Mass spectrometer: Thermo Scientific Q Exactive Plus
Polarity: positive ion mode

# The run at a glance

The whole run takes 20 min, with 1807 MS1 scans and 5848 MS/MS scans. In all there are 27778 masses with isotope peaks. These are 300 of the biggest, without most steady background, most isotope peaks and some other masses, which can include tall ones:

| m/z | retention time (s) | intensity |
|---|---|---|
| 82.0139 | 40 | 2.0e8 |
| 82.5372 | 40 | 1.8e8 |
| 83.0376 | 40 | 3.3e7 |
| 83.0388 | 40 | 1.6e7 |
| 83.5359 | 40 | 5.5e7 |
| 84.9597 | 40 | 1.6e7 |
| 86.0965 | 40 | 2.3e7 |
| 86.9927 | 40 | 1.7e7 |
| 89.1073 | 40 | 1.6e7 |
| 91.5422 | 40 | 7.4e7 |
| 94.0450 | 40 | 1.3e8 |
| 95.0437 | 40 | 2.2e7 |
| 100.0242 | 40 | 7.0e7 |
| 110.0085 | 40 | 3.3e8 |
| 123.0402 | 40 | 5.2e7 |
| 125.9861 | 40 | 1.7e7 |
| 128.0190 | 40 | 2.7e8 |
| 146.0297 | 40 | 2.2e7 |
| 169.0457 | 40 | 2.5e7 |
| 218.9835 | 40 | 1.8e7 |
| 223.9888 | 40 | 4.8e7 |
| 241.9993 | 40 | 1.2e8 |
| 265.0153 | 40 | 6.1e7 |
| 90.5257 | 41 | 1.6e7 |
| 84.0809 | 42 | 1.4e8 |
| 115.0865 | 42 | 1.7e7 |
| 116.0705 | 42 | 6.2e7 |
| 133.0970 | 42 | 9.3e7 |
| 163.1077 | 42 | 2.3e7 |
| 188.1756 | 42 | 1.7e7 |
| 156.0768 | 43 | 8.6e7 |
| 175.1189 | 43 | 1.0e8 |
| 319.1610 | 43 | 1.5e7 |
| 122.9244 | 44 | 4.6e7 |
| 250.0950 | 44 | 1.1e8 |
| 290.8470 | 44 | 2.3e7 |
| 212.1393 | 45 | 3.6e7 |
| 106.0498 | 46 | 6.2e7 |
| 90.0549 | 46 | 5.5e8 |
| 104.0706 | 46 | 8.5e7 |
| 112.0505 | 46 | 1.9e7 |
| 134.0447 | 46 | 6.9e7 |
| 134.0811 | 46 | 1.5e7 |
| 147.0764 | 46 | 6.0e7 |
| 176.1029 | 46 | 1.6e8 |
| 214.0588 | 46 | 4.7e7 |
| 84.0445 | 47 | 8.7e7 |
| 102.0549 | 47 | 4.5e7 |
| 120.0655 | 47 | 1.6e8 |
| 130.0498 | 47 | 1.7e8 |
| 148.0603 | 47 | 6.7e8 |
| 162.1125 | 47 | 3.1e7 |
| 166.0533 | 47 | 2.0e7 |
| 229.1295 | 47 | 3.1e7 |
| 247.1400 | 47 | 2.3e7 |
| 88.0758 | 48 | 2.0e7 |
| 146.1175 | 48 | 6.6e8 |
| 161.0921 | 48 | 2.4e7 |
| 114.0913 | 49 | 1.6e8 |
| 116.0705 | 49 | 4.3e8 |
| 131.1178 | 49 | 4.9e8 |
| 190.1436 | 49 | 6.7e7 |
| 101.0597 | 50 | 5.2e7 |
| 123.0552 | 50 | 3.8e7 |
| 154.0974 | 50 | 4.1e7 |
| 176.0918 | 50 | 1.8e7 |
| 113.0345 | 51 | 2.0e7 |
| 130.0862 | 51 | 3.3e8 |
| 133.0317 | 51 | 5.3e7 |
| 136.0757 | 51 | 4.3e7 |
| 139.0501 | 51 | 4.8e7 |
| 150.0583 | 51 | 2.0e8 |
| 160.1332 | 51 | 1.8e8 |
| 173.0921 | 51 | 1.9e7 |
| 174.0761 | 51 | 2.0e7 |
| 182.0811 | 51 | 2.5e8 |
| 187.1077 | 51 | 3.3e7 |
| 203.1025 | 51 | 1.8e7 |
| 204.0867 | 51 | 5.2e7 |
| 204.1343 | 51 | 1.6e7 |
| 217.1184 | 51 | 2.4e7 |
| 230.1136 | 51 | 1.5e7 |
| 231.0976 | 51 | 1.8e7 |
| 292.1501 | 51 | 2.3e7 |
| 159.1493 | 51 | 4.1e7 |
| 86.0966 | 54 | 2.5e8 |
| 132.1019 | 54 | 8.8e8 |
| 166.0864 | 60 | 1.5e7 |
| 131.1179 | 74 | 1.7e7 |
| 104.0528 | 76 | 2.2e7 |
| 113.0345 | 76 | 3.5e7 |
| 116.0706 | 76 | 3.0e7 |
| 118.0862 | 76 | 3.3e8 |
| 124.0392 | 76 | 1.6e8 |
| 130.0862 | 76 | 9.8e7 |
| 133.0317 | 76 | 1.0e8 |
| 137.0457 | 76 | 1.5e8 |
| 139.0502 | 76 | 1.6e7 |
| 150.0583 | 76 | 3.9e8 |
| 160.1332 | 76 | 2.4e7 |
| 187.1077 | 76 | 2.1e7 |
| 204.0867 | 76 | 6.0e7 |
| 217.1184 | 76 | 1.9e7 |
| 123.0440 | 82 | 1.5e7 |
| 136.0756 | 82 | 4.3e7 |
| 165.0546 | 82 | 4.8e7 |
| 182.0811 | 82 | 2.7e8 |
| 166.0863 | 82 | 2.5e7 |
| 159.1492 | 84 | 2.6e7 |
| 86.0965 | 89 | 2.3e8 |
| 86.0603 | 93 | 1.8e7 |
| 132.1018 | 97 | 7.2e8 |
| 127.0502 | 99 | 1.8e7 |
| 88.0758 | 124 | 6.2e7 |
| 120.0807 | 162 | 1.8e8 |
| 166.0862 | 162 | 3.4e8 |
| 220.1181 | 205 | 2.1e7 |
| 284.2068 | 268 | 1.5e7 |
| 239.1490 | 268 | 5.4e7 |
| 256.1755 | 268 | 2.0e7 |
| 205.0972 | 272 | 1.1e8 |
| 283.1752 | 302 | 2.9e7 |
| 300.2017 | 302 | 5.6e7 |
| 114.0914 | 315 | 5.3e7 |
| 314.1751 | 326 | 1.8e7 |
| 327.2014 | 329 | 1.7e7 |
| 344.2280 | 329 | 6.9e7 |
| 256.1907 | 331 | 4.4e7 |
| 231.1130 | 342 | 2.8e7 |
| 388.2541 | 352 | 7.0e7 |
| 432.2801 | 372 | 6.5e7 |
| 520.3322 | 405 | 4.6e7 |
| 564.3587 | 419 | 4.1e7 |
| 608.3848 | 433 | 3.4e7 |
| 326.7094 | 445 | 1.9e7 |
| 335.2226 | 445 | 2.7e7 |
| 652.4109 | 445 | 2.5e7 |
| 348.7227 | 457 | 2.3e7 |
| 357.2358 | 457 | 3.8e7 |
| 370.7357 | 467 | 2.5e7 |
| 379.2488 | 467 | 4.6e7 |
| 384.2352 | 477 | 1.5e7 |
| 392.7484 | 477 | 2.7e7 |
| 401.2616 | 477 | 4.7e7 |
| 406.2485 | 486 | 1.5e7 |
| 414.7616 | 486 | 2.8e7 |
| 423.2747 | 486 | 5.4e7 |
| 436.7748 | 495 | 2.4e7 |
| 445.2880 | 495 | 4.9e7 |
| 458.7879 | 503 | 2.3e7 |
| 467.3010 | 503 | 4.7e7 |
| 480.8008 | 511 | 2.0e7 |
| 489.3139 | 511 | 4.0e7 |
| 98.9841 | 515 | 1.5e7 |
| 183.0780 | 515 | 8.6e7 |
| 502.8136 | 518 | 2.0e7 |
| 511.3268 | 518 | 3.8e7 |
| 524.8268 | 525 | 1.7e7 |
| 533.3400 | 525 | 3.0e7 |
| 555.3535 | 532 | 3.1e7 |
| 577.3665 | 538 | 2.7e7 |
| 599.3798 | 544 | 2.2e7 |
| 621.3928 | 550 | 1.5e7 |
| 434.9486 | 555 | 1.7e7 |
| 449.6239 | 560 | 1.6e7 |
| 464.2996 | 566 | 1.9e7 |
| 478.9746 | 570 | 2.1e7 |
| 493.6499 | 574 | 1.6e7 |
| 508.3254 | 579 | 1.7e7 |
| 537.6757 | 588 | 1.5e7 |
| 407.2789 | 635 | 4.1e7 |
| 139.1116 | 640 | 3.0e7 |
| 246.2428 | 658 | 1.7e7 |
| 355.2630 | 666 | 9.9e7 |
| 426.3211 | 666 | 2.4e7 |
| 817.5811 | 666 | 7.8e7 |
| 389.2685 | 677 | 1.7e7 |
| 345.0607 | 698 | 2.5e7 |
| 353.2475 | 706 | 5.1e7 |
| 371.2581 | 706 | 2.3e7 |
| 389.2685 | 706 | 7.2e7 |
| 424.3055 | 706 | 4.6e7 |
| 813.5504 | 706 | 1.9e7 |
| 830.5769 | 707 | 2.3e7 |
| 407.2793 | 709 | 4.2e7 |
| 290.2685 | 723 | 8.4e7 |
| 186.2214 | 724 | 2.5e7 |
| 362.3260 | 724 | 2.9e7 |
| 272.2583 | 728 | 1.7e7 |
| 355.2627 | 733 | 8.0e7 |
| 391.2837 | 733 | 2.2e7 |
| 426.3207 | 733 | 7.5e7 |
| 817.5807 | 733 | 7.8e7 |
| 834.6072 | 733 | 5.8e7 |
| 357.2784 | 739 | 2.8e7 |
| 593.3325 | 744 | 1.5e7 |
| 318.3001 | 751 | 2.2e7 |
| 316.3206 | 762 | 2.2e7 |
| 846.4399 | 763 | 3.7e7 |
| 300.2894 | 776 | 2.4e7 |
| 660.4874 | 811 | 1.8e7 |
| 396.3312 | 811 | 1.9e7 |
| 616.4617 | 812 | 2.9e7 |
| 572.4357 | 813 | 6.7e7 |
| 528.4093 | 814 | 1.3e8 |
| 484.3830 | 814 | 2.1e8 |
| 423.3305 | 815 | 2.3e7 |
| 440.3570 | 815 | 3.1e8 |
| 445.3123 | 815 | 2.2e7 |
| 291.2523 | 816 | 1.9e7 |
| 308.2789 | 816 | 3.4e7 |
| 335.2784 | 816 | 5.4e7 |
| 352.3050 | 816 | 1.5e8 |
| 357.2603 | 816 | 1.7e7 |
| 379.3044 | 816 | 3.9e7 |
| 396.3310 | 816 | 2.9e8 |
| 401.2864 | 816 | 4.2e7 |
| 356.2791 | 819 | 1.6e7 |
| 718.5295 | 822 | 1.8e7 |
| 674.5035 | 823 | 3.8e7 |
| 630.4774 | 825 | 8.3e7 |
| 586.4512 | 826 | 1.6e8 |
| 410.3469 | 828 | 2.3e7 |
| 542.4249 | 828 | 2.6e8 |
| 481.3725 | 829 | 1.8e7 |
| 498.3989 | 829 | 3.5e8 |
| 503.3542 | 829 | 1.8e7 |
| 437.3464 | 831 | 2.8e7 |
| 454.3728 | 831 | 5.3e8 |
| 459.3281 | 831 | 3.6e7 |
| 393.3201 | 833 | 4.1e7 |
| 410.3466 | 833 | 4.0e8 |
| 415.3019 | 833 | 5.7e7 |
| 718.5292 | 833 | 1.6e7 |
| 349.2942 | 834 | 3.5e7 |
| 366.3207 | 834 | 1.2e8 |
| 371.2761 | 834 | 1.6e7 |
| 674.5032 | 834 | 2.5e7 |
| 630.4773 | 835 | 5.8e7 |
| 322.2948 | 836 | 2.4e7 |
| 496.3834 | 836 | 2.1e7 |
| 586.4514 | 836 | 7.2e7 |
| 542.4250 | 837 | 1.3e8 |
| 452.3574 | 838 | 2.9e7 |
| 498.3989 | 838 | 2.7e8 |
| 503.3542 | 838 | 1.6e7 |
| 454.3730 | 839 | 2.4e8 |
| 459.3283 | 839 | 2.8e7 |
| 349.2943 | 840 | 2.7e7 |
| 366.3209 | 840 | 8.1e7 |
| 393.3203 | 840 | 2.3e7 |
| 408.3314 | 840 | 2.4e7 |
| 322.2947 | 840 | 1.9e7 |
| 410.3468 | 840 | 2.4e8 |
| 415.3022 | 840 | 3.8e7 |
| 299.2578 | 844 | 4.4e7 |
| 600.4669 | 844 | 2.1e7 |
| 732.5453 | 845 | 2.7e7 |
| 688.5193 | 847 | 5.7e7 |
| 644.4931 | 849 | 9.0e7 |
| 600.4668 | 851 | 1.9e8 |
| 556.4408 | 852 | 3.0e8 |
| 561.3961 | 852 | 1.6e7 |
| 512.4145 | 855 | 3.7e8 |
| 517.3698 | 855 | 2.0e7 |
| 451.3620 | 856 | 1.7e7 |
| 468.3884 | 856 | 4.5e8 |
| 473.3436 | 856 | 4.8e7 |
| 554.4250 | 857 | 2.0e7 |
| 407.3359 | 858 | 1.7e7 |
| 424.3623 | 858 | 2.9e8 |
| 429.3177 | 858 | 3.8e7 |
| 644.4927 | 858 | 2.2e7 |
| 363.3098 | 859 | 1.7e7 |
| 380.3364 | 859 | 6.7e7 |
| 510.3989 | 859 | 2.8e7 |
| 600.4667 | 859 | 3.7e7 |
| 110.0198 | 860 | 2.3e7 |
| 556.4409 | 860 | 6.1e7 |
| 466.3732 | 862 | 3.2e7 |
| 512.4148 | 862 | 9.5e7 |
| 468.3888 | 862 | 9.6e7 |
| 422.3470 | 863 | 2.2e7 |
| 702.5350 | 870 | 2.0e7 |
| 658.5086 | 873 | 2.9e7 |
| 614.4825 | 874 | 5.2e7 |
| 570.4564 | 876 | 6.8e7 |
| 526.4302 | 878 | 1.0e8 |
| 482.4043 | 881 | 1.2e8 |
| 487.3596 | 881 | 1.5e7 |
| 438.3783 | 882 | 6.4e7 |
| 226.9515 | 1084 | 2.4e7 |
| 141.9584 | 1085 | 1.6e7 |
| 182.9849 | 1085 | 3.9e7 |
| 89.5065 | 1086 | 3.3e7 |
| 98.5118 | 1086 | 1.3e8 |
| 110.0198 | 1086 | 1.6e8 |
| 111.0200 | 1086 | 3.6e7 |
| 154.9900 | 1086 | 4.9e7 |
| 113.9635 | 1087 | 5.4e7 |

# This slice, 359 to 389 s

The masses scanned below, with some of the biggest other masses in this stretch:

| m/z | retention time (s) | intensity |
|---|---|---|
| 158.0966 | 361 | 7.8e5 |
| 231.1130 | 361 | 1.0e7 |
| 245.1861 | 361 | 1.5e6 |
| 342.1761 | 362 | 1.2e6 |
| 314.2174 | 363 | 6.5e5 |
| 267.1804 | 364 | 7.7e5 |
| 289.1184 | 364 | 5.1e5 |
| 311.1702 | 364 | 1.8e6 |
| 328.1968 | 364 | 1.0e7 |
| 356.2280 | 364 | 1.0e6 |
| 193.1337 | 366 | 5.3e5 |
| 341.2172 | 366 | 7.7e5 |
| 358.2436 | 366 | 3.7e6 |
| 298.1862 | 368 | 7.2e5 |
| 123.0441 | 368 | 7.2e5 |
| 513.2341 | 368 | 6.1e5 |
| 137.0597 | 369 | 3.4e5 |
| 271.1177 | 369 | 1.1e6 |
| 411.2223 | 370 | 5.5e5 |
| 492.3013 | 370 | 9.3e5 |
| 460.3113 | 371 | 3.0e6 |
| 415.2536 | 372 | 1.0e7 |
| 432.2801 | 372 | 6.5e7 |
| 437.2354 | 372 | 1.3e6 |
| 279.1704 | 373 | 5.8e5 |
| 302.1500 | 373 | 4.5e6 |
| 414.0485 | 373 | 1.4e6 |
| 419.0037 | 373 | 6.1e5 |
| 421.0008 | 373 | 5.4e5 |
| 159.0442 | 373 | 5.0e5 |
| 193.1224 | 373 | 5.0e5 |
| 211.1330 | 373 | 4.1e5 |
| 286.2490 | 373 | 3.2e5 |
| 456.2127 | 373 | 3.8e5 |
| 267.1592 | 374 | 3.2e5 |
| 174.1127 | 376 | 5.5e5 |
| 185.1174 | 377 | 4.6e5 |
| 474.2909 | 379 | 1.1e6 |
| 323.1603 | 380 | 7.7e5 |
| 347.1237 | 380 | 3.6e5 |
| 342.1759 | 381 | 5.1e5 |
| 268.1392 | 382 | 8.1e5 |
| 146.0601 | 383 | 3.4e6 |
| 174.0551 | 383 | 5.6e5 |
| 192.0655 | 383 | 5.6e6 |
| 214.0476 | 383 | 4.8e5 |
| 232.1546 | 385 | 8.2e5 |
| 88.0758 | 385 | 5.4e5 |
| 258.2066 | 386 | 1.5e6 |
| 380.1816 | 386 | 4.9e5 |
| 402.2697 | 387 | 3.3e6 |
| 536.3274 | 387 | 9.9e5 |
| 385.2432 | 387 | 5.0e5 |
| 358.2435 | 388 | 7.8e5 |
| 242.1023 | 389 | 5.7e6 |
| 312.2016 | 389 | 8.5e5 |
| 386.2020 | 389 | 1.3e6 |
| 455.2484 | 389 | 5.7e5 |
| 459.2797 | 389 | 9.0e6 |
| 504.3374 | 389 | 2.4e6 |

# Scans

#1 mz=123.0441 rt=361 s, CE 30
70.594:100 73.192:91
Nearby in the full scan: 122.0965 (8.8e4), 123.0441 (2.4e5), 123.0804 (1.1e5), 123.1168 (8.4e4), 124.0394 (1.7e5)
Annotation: Tentative composition C7H7O2+. May be an in-source fragment. Some main peaks are unassigned, so the spectrum may be mixed. The spectrum may be mixed.

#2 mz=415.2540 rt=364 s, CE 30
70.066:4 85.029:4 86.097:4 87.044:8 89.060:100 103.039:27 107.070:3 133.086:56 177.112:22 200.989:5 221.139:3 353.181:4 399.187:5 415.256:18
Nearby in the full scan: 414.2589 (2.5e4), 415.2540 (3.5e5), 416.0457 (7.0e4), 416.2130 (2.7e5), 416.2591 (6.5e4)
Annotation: C18H38O10, [M+H]+: Nonaethylene glycol or an isomer (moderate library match). OCCOCCOCCOCCOCCOCCOCCOCCOCCO.
Peak assignments: m/z 415.256 C18H39O10+ precursor; m/z 221.139 C10H21O5+; m/z 177.112 C8H17O4+; m/z 107.070 C4H11O3+; m/z 89.060 C4H9O2+; m/z 87.044 C4H7O2+

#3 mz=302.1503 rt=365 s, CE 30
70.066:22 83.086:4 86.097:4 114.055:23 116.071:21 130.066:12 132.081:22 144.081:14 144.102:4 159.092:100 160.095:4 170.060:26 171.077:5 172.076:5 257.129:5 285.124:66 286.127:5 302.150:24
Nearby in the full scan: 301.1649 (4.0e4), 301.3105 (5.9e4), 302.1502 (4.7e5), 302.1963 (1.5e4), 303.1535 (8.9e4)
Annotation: Tentative: trp-pro (C16H19N3O3, [M+H]+), NC(Cc1c[nH]c2ccccc12)C(=O)N1CCCC1C(=O)O, or a close isomer.
Peak assignments: m/z 302.150 C16H20N3O3+ precursor; m/z 285.124 C16H17N2O3+ loss of NH3; m/z 257.129 C15H17N2O2+ loss of CH3NO; m/z 170.060 C11H8NO+; m/z 159.092 C10H11N2+; m/z 144.081 C10H10N+; m/z 132.081 C9H10N+

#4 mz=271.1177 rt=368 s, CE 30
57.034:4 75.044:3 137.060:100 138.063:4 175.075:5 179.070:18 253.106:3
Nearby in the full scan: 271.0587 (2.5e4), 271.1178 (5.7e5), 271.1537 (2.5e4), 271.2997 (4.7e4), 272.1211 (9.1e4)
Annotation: Ion C13H19O6+, likely [M+H]+ of C13H18O6; structure open.
Peak assignments: m/z 179.070 C10H11O3+ loss of C3H8O3; m/z 175.075 C11H11O2+; m/z 137.060 C8H9O2+
Possible structures for C13H18O6 [M+H]+ (probability): COc1cc(CCC(=O)OCC(O)CO)ccc1O (in silico) (10%); COc1ccc(CCC(=O)OCC(O)CO)cc1O (in silico) (3%); COc1cc(CCC(=O)OC(CO)CO)ccc1O (in silico) (3%); none of these (84%)

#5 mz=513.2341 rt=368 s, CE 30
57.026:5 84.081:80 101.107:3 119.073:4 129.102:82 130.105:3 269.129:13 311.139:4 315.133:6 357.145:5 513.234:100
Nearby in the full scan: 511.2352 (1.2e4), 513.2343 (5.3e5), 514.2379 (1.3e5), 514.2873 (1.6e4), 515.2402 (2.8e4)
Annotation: Tentative composition C26H33N4O7+.
Peak assignments: m/z 513.234 C26H33N4O7+ precursor; m/z 357.145 C19H21N2O5+; m/z 315.133 C17H19N2O4+; m/z 311.139 C18H19N2O3+; m/z 269.129 C16H17N2O2+; m/z 129.102 C6H13N2O+; m/z 101.107 C5H13N2+; m/z 84.081 C5H10N+

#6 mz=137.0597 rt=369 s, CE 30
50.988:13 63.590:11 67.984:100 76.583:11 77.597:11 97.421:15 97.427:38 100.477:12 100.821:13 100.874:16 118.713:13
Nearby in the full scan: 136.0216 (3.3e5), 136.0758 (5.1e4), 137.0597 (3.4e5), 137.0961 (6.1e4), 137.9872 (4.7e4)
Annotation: Tentative composition C8H9O2+. May be an in-source fragment. Some main peaks are unassigned, so the spectrum may be mixed.

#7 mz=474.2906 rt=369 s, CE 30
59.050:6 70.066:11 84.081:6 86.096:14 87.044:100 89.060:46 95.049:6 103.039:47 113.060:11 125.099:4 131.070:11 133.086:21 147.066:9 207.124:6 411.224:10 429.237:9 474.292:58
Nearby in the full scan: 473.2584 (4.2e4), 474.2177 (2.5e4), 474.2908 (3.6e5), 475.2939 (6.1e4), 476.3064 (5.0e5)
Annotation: Ion C20H44NO11+, likely [M+NH4]+ of C20H40O11; structure open.
Peak assignments: m/z 474.292 C20H44NO11+ precursor; m/z 411.224 C18H35O10+; m/z 147.066 C6H11O4+; m/z 131.070 C6H11O3+; m/z 113.060 C6H9O2+; m/z 103.039 C4H7O3+; m/z 95.049 C6H7O+; m/z 89.060 C4H9O2+; m/z 87.044 C4H7O2+; m/z 59.050 C3H7O+
Possible structures for C20H40O11 [M+NH4]+ (probability): CCOC(=O)COCCOCCOCCOCCOCCOCCOCCOCCO (in silico) (11%); COC(=O)CCOCCOCCOCCOCCOCCOCCOCCOCCO (4%); none of these (85%)

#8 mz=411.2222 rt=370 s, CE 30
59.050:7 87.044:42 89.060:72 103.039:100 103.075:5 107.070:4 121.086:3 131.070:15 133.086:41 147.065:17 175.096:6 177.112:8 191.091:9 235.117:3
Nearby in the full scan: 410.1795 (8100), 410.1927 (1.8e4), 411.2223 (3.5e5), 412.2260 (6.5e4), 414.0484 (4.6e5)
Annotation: Ion formula C18H35O10+; adduct and structure open.
Peak assignments: m/z 191.091 C8H15O5+; m/z 177.112 C8H17O4+; m/z 175.096 C8H15O4+; m/z 147.065 C6H11O4+; m/z 131.070 C6H11O3+; m/z 103.075 C5H11O2+; m/z 103.039 C4H7O3+; m/z 89.060 C4H9O2+; m/z 87.044 C4H7O2+; m/z 59.050 C3H7O+

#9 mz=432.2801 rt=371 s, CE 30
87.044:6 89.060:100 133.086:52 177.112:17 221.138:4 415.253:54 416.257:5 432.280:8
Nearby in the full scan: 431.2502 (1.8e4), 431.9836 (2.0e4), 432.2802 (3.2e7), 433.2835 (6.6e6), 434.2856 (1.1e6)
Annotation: Appears at about the same time as scan 2, and together they fit one molecule, C18H38O10, as [M+H]+ there and [M+NH4]+ here. [M+NH4]+ of C18H38O10, probably Nonaethylene glycol, OCCOCCOCCOCCOCCOCCOCCOCCOCCO.
Peak assignments: m/z 432.280 C18H42NO10+ precursor; m/z 415.253 C18H39O10+ loss of NH3; m/z 177.112 C8H17O4+ from *CCOCCOCCOCCO; m/z 89.060 C4H9O2+ from *CCOCCO; m/z 87.044 C4H7O2+
Possible structures for C18H38O10 [M+NH4]+ (probability): Nonaethylene glycol, OCCOCCOCCOCCOCCOCCOCCOCCOCCO (88%); none of these (12%)

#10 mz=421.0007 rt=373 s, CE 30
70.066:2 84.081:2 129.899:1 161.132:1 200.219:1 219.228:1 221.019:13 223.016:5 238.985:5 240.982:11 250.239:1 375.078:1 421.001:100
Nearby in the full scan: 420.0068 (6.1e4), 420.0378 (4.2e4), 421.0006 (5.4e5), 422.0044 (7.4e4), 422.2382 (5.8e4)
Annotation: Low-mass fragments fit 161.132 C12H17+, 84.081 C5H10N+, 70.066 C4H8N+.

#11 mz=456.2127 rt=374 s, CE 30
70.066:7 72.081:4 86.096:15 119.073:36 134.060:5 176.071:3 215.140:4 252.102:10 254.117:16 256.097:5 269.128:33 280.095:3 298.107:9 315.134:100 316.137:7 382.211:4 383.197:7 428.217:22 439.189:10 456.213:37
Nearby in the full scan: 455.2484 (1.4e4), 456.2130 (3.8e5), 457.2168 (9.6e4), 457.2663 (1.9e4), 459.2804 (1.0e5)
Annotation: Tentatively Renieramide, CC(C)CC1NC(=O)C(N)Cc2ccc(O)c(c2)Oc2ccc(cc2)CC(C(=O)O)NC1=O or a related isomer (C24H29N3O6, [M+H]+).
Peak assignments: m/z 456.213 C24H30N3O6+ precursor; m/z 428.217 C23H30N3O5+ loss of CO; m/z 383.197 C22H27N2O4+ loss of C2H3NO2; m/z 382.211 C22H28N3O3+ loss of C2H2O3; m/z 315.134 C17H19N2O4+; m/z 298.107 C17H16NO4+; m/z 269.128 C16H17N2O2+; m/z 256.097 C15H14NO3+; m/z 254.117 C16H16NO2+; m/z 252.102 C16H14NO2+; m/z 134.060 C8H8NO+; m/z 119.073 C8H9N+•; m/z 86.096 C5H12N+; m/z 72.081 C4H10N+; m/z 70.066 C4H8N+
Possible structures for C24H29N3O6 [M+H]+ (probability): Renieramide, CC(C)CC1NC(=O)C(N)Cc2ccc(O)c(c2)Oc2ccc(cc2)CC(C(=O)O)NC1=O (35%); CCC(C)C1NC(=O)C(N)Cc2ccc(O)c(c2)Oc2ccc(cc2)CC(C(=O)O)NC1=O (in silico) (7%); none of these (58%)

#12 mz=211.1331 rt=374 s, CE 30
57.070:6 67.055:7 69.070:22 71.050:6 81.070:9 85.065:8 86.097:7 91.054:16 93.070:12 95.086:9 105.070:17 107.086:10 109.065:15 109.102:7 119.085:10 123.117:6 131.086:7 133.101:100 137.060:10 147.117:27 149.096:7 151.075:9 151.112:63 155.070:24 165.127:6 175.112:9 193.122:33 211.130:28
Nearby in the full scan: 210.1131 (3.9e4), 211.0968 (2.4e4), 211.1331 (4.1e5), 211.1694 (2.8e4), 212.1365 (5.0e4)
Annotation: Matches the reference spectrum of Jasmonic acid. Formula C12H18O3, ion [M+H]+, structure CCC=CCC1C(=O)CCC1CC(=O)O. No standard was run, so an isomer is possible.
Peak assignments: m/z 211.130 C12H19O3+ precursor; m/z 193.122 C12H17O2+ loss of H2O; m/z 175.112 C12H15O+ loss of 2 H2O; m/z 165.127 C11H17O+ loss of CH2O2; m/z 155.070 C8H11O3+ from *CC1C(=O)CCC1CC(=O)O; m/z 151.112 C10H15O+ from *C1CCC(=O)C1CC=CCC; m/z 151.075 C9H11O2+ loss of C3H8O; m/z 149.096 C10H13O+ loss of C2H6O2; m/z 147.117 C11H15+ loss of CH2O2 + H2O; m/z 137.060 C8H9O2+ loss of C4H10O; m/z 131.086 C10H11+; m/z 123.117 C9H15+ loss of C3H4O3; m/z 119.085 C9H11+ loss of C3H8O3; m/z 109.102 C8H13+; m/z 109.065 C7H9O+; m/z 107.086 C8H11+; m/z 105.070 C8H9+; m/z 95.086 C7H11+; m/z 93.070 C7H9+; m/z 91.054 C7H7+; m/z 85.065 C5H9O+; m/z 81.070 C6H9+; m/z 71.050 C4H7O+; m/z 69.070 C5H9+ from *CC=CCC; m/z 67.055 C5H7+; m/z 57.070 C4H9+ from *C=CCC

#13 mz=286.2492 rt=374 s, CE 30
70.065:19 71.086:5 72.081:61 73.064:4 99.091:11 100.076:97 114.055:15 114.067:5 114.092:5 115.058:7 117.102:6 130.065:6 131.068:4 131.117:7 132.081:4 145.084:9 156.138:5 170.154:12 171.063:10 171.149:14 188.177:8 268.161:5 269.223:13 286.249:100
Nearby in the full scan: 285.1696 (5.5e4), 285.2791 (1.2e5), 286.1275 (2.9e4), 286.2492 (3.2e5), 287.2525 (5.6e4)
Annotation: C15H32N3O2+ fits the precursor's mass; [M+H]+ of C15H31N3O2. Structure not assigned.
Peak assignments: m/z 286.249 C15H32N3O2+ precursor; m/z 269.223 C15H29N2O2+ loss of NH3; m/z 171.149 C9H19N2O+; m/z 170.154 C10H20NO+; m/z 156.138 C9H18NO+; m/z 131.117 C6H15N2O+; m/z 130.065 C9H8N+; m/z 117.102 C5H13N2O+; m/z 114.092 C6H12NO+; m/z 114.067 C4H8N3O+; m/z 114.055 C5H8NO2+; m/z 100.076 C5H10NO+; m/z 99.091 C5H11N2+; m/z 72.081 C4H10N+; m/z 71.086 C5H11+; m/z 70.065 C4H8N+

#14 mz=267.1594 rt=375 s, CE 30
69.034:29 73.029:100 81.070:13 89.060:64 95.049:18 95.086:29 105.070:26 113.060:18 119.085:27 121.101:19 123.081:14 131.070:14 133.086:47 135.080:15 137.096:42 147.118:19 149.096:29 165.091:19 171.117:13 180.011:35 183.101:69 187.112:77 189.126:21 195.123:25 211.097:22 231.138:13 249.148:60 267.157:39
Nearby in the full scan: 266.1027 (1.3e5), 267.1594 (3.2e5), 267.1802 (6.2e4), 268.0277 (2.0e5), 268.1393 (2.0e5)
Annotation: Ion formula C15H23O4+; adduct and structure open.
Peak assignments: m/z 267.157 C15H23O4+ precursor; m/z 249.148 C15H21O3+ loss of H2O; m/z 231.138 C15H19O2+ loss of 2 H2O; m/z 211.097 C11H15O4+ loss of C4H8; m/z 189.126 C13H17O+ loss of C2H6O3; m/z 187.112 C13H15O+; m/z 183.101 C10H15O3+ loss of C5H8O; m/z 171.117 C13H15+; m/z 165.091 C10H13O2+; m/z 149.096 C10H13O+; m/z 147.118 C11H15+; m/z 137.096 C9H13O+; m/z 135.080 C9H11O+; m/z 131.070 C6H11O3+; m/z 123.081 C8H11O+; m/z 121.101 C9H13+; m/z 119.085 C9H11+; m/z 113.060 C6H9O2+; m/z 105.070 C8H9+; m/z 95.086 C7H11+; m/z 95.049 C6H7O+; m/z 81.070 C6H9+; m/z 73.029 C3H5O2+; m/z 69.034 C4H5O+

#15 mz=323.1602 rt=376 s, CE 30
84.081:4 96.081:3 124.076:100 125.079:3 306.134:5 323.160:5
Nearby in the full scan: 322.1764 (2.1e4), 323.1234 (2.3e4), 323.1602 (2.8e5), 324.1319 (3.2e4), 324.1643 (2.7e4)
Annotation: Ion formula C16H23N2O5+; adduct and structure open.
Peak assignments: m/z 323.160 C16H23N2O5+ precursor; m/z 306.134 C16H20NO5+ loss of NH3; m/z 124.076 C7H10NO+; m/z 84.081 C5H10N+

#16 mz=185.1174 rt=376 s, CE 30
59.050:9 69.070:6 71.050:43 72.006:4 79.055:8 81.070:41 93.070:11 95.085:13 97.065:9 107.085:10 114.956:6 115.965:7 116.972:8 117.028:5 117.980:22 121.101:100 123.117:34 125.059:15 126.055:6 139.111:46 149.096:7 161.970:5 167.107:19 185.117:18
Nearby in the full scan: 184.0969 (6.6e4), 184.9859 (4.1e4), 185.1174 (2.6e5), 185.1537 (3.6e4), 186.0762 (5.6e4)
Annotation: Ion formula C10H17O3+; adduct and structure open.
Peak assignments: m/z 185.117 C10H17O3+ precursor; m/z 167.107 C10H15O2+ loss of H2O; m/z 149.096 C10H13O+ loss of 2 H2O; m/z 139.111 C9H15O+ loss of CH2O2; m/z 125.059 C7H9O2+ loss of C3H8O; m/z 123.117 C9H15+ loss of CH2O3; m/z 121.101 C9H13+ loss of CH2O2 + H2O; m/z 107.085 C8H11+ loss of C2H6O3; m/z 97.065 C6H9O+ loss of C4H8O2; m/z 95.085 C7H11+ loss of C3H6O3; m/z 93.070 C7H9+ loss of C3H8O3; m/z 81.070 C6H9+; m/z 79.055 C6H7+; m/z 71.050 C4H7O+; m/z 69.070 C5H9+; m/z 59.050 C3H7O+

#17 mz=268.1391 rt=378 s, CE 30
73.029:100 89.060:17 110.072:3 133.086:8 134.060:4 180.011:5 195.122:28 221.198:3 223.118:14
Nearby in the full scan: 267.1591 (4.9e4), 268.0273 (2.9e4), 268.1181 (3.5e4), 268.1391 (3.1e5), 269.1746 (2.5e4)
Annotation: Ion formula C10H22NO7+; adduct and structure open. Likely class: Carboxylic acids and derivatives.
Peak assignments: m/z 223.118 C9H19O6+ loss of CH3NO; m/z 195.122 C8H19O5+ loss of C2H3NO2; m/z 89.060 C4H9O2+; m/z 73.029 C3H5O2+

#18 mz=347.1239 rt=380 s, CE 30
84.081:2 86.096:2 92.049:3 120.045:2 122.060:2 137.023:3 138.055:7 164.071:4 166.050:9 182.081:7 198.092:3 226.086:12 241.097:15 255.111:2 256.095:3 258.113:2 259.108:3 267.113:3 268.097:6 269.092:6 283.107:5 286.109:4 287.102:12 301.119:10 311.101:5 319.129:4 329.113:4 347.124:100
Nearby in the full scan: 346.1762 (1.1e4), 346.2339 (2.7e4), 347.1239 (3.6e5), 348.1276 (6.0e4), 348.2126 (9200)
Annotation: Ion formula C17H19N2O6+; adduct and structure open.
Peak assignments: m/z 347.124 C17H19N2O6+ precursor; m/z 329.113 C17H17N2O5+ loss of H2O; m/z 319.129 C16H19N2O5+ loss of CO; m/z 301.119 C16H17N2O4+ loss of CH2O2; m/z 287.102 C15H15N2O4+ loss of C2H4O2; m/z 286.109 C16H16NO4+ loss of CH3NO2; m/z 283.107 C16H15N2O3+ loss of CH2O2 + H2O; m/z 269.092 C15H13N2O3+ loss of C2H6O3; m/z 268.097 C16H14NO3+ loss of CH5NO3; m/z 267.113 C16H15N2O2+ loss of CH4O4; m/z 259.108 C14H15N2O3+ loss of C3H4O3; m/z 258.113 C15H16NO3+ loss of C2H3NO3; m/z 256.095 C12H16O6+•; m/z 241.097 C14H13N2O2+; m/z 226.086 C14H12NO2+; m/z 198.092 C13H12NO+; m/z 182.081 C9H12NO3+; m/z 166.050 C8H8NO3+; m/z 164.071 C9H10NO2+; m/z 138.055 C7H8NO2+; m/z 137.023 C7H5O3+; m/z 122.060 C7H8NO+; m/z 120.045 C7H6NO+; m/z 92.049 C6H6N+; m/z 86.096 C5H12N+; m/z 84.081 C5H10N+

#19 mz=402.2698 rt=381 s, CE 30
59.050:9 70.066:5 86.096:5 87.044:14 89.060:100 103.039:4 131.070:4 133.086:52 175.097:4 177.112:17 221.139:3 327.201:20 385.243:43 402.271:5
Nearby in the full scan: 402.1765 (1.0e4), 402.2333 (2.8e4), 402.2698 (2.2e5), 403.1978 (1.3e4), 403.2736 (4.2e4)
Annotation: Ion C17H40NO9+, likely [M+NH4]+ of C17H36O9; structure open.
Peak assignments: m/z 402.271 C17H40NO9+ precursor; m/z 385.243 C17H37O9+ loss of NH3; m/z 327.201 C14H31O8+ loss of C3H9NO; m/z 177.112 C8H17O4+; m/z 89.060 C4H9O2+; m/z 87.044 C4H7O2+; m/z 59.050 C3H7O+
Possible structures for C17H36O9 [M+NH4]+ (probability): COCCOCCOCCOCCOCCOCCOCCOCCO (23%); OCCOCCOCCOCCCOCCOCCOCCOCCO (in silico) (6%); OCCOCCOCCCOCCOCCOCCOCCOCCO (in silico) (3%); none of these (68%)

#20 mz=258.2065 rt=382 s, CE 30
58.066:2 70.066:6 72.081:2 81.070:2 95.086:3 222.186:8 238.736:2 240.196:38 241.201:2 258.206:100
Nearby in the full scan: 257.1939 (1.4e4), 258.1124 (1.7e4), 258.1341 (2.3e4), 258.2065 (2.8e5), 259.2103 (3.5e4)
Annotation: Ion C14H28NO3+, likely [M+H]+ of C14H27NO3; structure open.
Peak assignments: m/z 258.206 C14H28NO3+ precursor; m/z 240.196 C14H26NO2+ loss of H2O; m/z 222.186 C14H24NO+ loss of 2 H2O; m/z 95.086 C7H11+; m/z 81.070 C6H9+; m/z 72.081 C4H10N+; m/z 70.066 C4H8N+; m/z 58.066 C3H8N+
Possible structures for C14H27NO3 [M+H]+ (probability): CC1NC(CCCCCCCC(=O)O)CCC1O (21%); none of these (79%)

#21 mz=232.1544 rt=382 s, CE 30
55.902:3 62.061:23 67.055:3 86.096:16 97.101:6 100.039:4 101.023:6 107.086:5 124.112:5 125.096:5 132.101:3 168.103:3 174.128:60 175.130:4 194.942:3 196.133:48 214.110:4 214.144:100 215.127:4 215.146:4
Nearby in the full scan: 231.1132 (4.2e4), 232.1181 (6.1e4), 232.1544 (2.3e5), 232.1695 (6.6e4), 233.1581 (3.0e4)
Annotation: Ion formula C11H22NO4+; adduct and structure open.
Peak assignments: m/z 215.127 C11H19O4+ loss of NH3; m/z 214.144 C11H20NO3+ loss of H2O; m/z 196.133 C11H18NO2+ loss of 2 H2O; m/z 125.096 C8H13O+; m/z 124.112 C8H14N+; m/z 107.086 C8H11+; m/z 101.023 C4H5O3+; m/z 100.039 C4H6NO2+; m/z 97.101 C7H13+; m/z 86.096 C5H12N+; m/z 62.061 C2H8NO+

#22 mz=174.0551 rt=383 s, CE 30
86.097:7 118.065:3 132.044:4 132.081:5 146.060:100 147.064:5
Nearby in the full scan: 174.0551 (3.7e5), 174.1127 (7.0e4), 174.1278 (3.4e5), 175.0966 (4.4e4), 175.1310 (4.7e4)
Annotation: Ion C10H8NO2+, likely [M+H]+ of C10H7NO2; structure open. The spectrum may be mixed.
Peak assignments: m/z 146.060 C9H8NO+ loss of CO; m/z 132.044 C8H6NO+ loss of C2H2O
Possible structures (probability): N-Phenylmaleimide, O=C1C=CC(=O)N1c1ccccc1 as [M+H]+ (9%); (2-oxo-2,3-dihydro-1H-indol-3-yl)acetic acid, O=C(O)CC1C(O)=Nc2ccccc21 as [M+H-H2O]+ (6%); none of these (85%)

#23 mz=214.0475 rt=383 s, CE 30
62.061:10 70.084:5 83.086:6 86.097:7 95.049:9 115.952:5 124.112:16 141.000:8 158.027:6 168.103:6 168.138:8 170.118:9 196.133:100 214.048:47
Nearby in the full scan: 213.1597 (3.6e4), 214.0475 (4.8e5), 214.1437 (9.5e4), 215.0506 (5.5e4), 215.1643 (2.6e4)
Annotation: Ion formula C10H9NNaO3+; adduct and structure open. Another ion of the same compound would help confirm this.

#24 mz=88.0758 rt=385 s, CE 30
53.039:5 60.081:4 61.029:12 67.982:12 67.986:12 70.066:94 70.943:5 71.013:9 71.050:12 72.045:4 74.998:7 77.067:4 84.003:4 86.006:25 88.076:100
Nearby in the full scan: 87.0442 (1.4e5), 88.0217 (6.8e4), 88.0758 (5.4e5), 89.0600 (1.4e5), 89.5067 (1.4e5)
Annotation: Ion C4H10NO+, likely [M+H]+ of C4H9NO; structure open.
Peak assignments: m/z 88.076 C4H10NO+ precursor; m/z 72.045 C3H6NO+ loss of CH4; m/z 71.050 C4H7O+ loss of NH3; m/z 70.066 C4H8N+ loss of H2O; m/z 60.081 C3H10N+ loss of CO; m/z 53.039 C4H5+ loss of H2O + NH3

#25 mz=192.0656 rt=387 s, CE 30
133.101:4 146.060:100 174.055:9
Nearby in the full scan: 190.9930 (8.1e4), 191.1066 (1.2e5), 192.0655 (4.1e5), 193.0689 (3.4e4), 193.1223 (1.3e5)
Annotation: [M+H]+ of C10H9NO3, probably (2-oxo-2,3-dihydro-1H-indol-3-yl)acetic acid, O=C(O)CC1C(O)=Nc2ccccc21.
Peak assignments: m/z 174.055 C10H8NO2+ loss of H2O; m/z 146.060 C9H8NO+ loss of CH2O2
Possible structures for C10H9NO3 [M+H]+ (probability): (2-oxo-2,3-dihydro-1H-indol-3-yl)acetic acid, O=C(O)CC1C(O)=Nc2ccccc21 (77%); 4-hydroxy-1,2-dihydroquinoline-2-carboxylic acid, O=C(O)C1C=C(O)c2ccccc2N1 (3%); none of these (20%)

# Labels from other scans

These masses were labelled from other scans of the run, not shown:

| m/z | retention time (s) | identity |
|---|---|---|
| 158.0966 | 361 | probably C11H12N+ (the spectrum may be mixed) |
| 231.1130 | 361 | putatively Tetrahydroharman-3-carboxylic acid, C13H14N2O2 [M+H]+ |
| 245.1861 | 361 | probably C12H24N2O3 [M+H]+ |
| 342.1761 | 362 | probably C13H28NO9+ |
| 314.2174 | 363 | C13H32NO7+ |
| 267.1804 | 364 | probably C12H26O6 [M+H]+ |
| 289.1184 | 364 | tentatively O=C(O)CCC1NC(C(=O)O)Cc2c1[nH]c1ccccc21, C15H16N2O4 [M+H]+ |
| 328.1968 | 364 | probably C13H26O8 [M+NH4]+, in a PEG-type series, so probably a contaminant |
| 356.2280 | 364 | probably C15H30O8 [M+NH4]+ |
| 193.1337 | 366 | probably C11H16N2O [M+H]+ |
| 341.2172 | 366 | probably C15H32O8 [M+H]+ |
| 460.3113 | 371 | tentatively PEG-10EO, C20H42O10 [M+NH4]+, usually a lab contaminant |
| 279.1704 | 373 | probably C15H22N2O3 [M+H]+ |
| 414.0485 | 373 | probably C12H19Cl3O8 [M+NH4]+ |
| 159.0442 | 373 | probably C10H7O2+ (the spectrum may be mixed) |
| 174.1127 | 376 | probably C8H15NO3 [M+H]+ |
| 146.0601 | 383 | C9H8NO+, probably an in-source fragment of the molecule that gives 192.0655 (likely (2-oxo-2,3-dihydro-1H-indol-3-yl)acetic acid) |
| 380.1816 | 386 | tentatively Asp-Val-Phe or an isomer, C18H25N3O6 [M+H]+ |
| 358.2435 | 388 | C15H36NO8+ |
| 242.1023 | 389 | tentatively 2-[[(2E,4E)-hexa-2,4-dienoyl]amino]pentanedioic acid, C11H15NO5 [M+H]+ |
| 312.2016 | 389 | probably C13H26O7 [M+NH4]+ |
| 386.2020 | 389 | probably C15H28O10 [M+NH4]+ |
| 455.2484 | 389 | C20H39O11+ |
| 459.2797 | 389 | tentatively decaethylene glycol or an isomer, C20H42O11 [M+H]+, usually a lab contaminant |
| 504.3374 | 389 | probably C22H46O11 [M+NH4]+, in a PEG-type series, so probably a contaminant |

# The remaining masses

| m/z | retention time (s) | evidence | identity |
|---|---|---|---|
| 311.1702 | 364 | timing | probably [M+H]+ of the molecule that gives 328.1968 (C13H26O8), in a PEG-type series, so probably a contaminant |
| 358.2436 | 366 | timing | probably [M+NH4]+ of the molecule that gives 341.2172 (C15H32O8) |
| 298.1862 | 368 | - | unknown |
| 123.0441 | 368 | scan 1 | tentatively C7H7O2+ (the spectrum may be mixed) |
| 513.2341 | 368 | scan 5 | tentatively C26H33N4O7+ |
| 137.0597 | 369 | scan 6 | tentatively C8H9O2+ (the spectrum may be mixed) |
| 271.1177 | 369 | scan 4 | probably C13H18O6 [M+H]+ |
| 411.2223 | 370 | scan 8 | C18H35O10+ |
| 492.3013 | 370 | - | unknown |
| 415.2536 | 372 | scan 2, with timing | probably [M+H]+ of the molecule that gives 432.2801 (likely Nonaethylene glycol), usually a lab contaminant |
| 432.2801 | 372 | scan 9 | likely Nonaethylene glycol, C18H38O10 [M+NH4]+, usually a lab contaminant |
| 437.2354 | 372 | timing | probably [M+Na]+ of the molecule that gives 432.2801 (likely Nonaethylene glycol), usually a lab contaminant |
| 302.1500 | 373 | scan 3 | tentatively trp-pro or an isomer, C16H19N3O3 [M+H]+ |
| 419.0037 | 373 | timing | probably [M+Na]+ of the molecule that gives 414.0485 (C12H19Cl3O8) |
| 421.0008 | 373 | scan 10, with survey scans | probably an isotope peak of 419.0037 |
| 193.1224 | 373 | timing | probably [M+H-H2O]+ of the molecule that gives 211.1330 (putatively Jasmonic acid) |
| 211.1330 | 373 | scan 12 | putatively Jasmonic acid, C12H18O3 [M+H]+ |
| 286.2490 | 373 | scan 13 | probably C15H31N3O2 [M+H]+ |
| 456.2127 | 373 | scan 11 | tentatively Renieramide or an isomer, C24H29N3O6 [M+H]+ |
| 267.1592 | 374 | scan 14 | C15H23O4+ |
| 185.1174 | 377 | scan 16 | C10H17O3+ |
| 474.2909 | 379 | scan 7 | probably C20H40O11 [M+NH4]+ |
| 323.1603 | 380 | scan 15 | C16H23N2O5+ |
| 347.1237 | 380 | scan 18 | C17H19N2O6+ |
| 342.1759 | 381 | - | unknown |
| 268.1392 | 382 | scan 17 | C10H22NO7+ |
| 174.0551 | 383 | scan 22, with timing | probably [M+H-H2O]+ of the molecule that gives 192.0655 (likely (2-oxo-2,3-dihydro-1H-indol-3-yl)acetic acid) |
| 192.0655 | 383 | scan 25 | likely (2-oxo-2,3-dihydro-1H-indol-3-yl)acetic acid, C10H9NO3 [M+H]+ |
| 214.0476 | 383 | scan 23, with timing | probably [M+Na]+ of the molecule that gives 192.0655 (likely (2-oxo-2,3-dihydro-1H-indol-3-yl)acetic acid) |
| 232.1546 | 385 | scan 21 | C11H22NO4+ |
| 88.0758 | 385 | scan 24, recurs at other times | probably C4H9NO [M+H]+ (perhaps background, or a peak's tail) |
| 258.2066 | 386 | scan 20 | probably C14H27NO3 [M+H]+ |
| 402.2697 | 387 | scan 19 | probably C17H36O9 [M+NH4]+ |
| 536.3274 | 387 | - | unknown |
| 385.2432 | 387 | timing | probably [M+H]+ of the molecule that gives 402.2697 (C17H36O9) |

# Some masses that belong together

- At 364 s, 2 masses probably come from one molecule, C13H26O8, in a PEG-type series, so probably a contaminant: 328.1968 [M+NH4]+ and 311.1702 [M+H]+.
- At 366 s, 2 masses probably come from one molecule, C15H32O8: 341.2172 [M+H]+ and 358.2436 [M+NH4]+.
- At 372 s, 3 masses probably come from one molecule, likely Nonaethylene glycol (C18H38O10), usually a lab contaminant: 432.2801 [M+NH4]+, 415.2536 [M+H]+ and 437.2354 [M+Na]+.
- At 373 s, 2 masses probably come from one molecule, C12H19Cl3O8: 414.0485 [M+NH4]+ and 419.0037 [M+Na]+.
- At 373 s, 2 masses probably come from one molecule, putatively Jasmonic acid (C12H18O3): 211.1330 [M+H]+ and 193.1224 [M+H-H2O]+.
- At 383 s, 4 masses probably come from one molecule, likely (2-oxo-2,3-dihydro-1H-indol-3-yl)acetic acid (C10H9NO3): 192.0655 [M+H]+, 214.0476 [M+Na]+, 174.0551 [M+H-H2O]+ and 146.0601 fragment.
- At 387 s, 2 masses probably come from one molecule, C17H36O9: 402.2697 [M+NH4]+ and 385.2432 [M+H]+.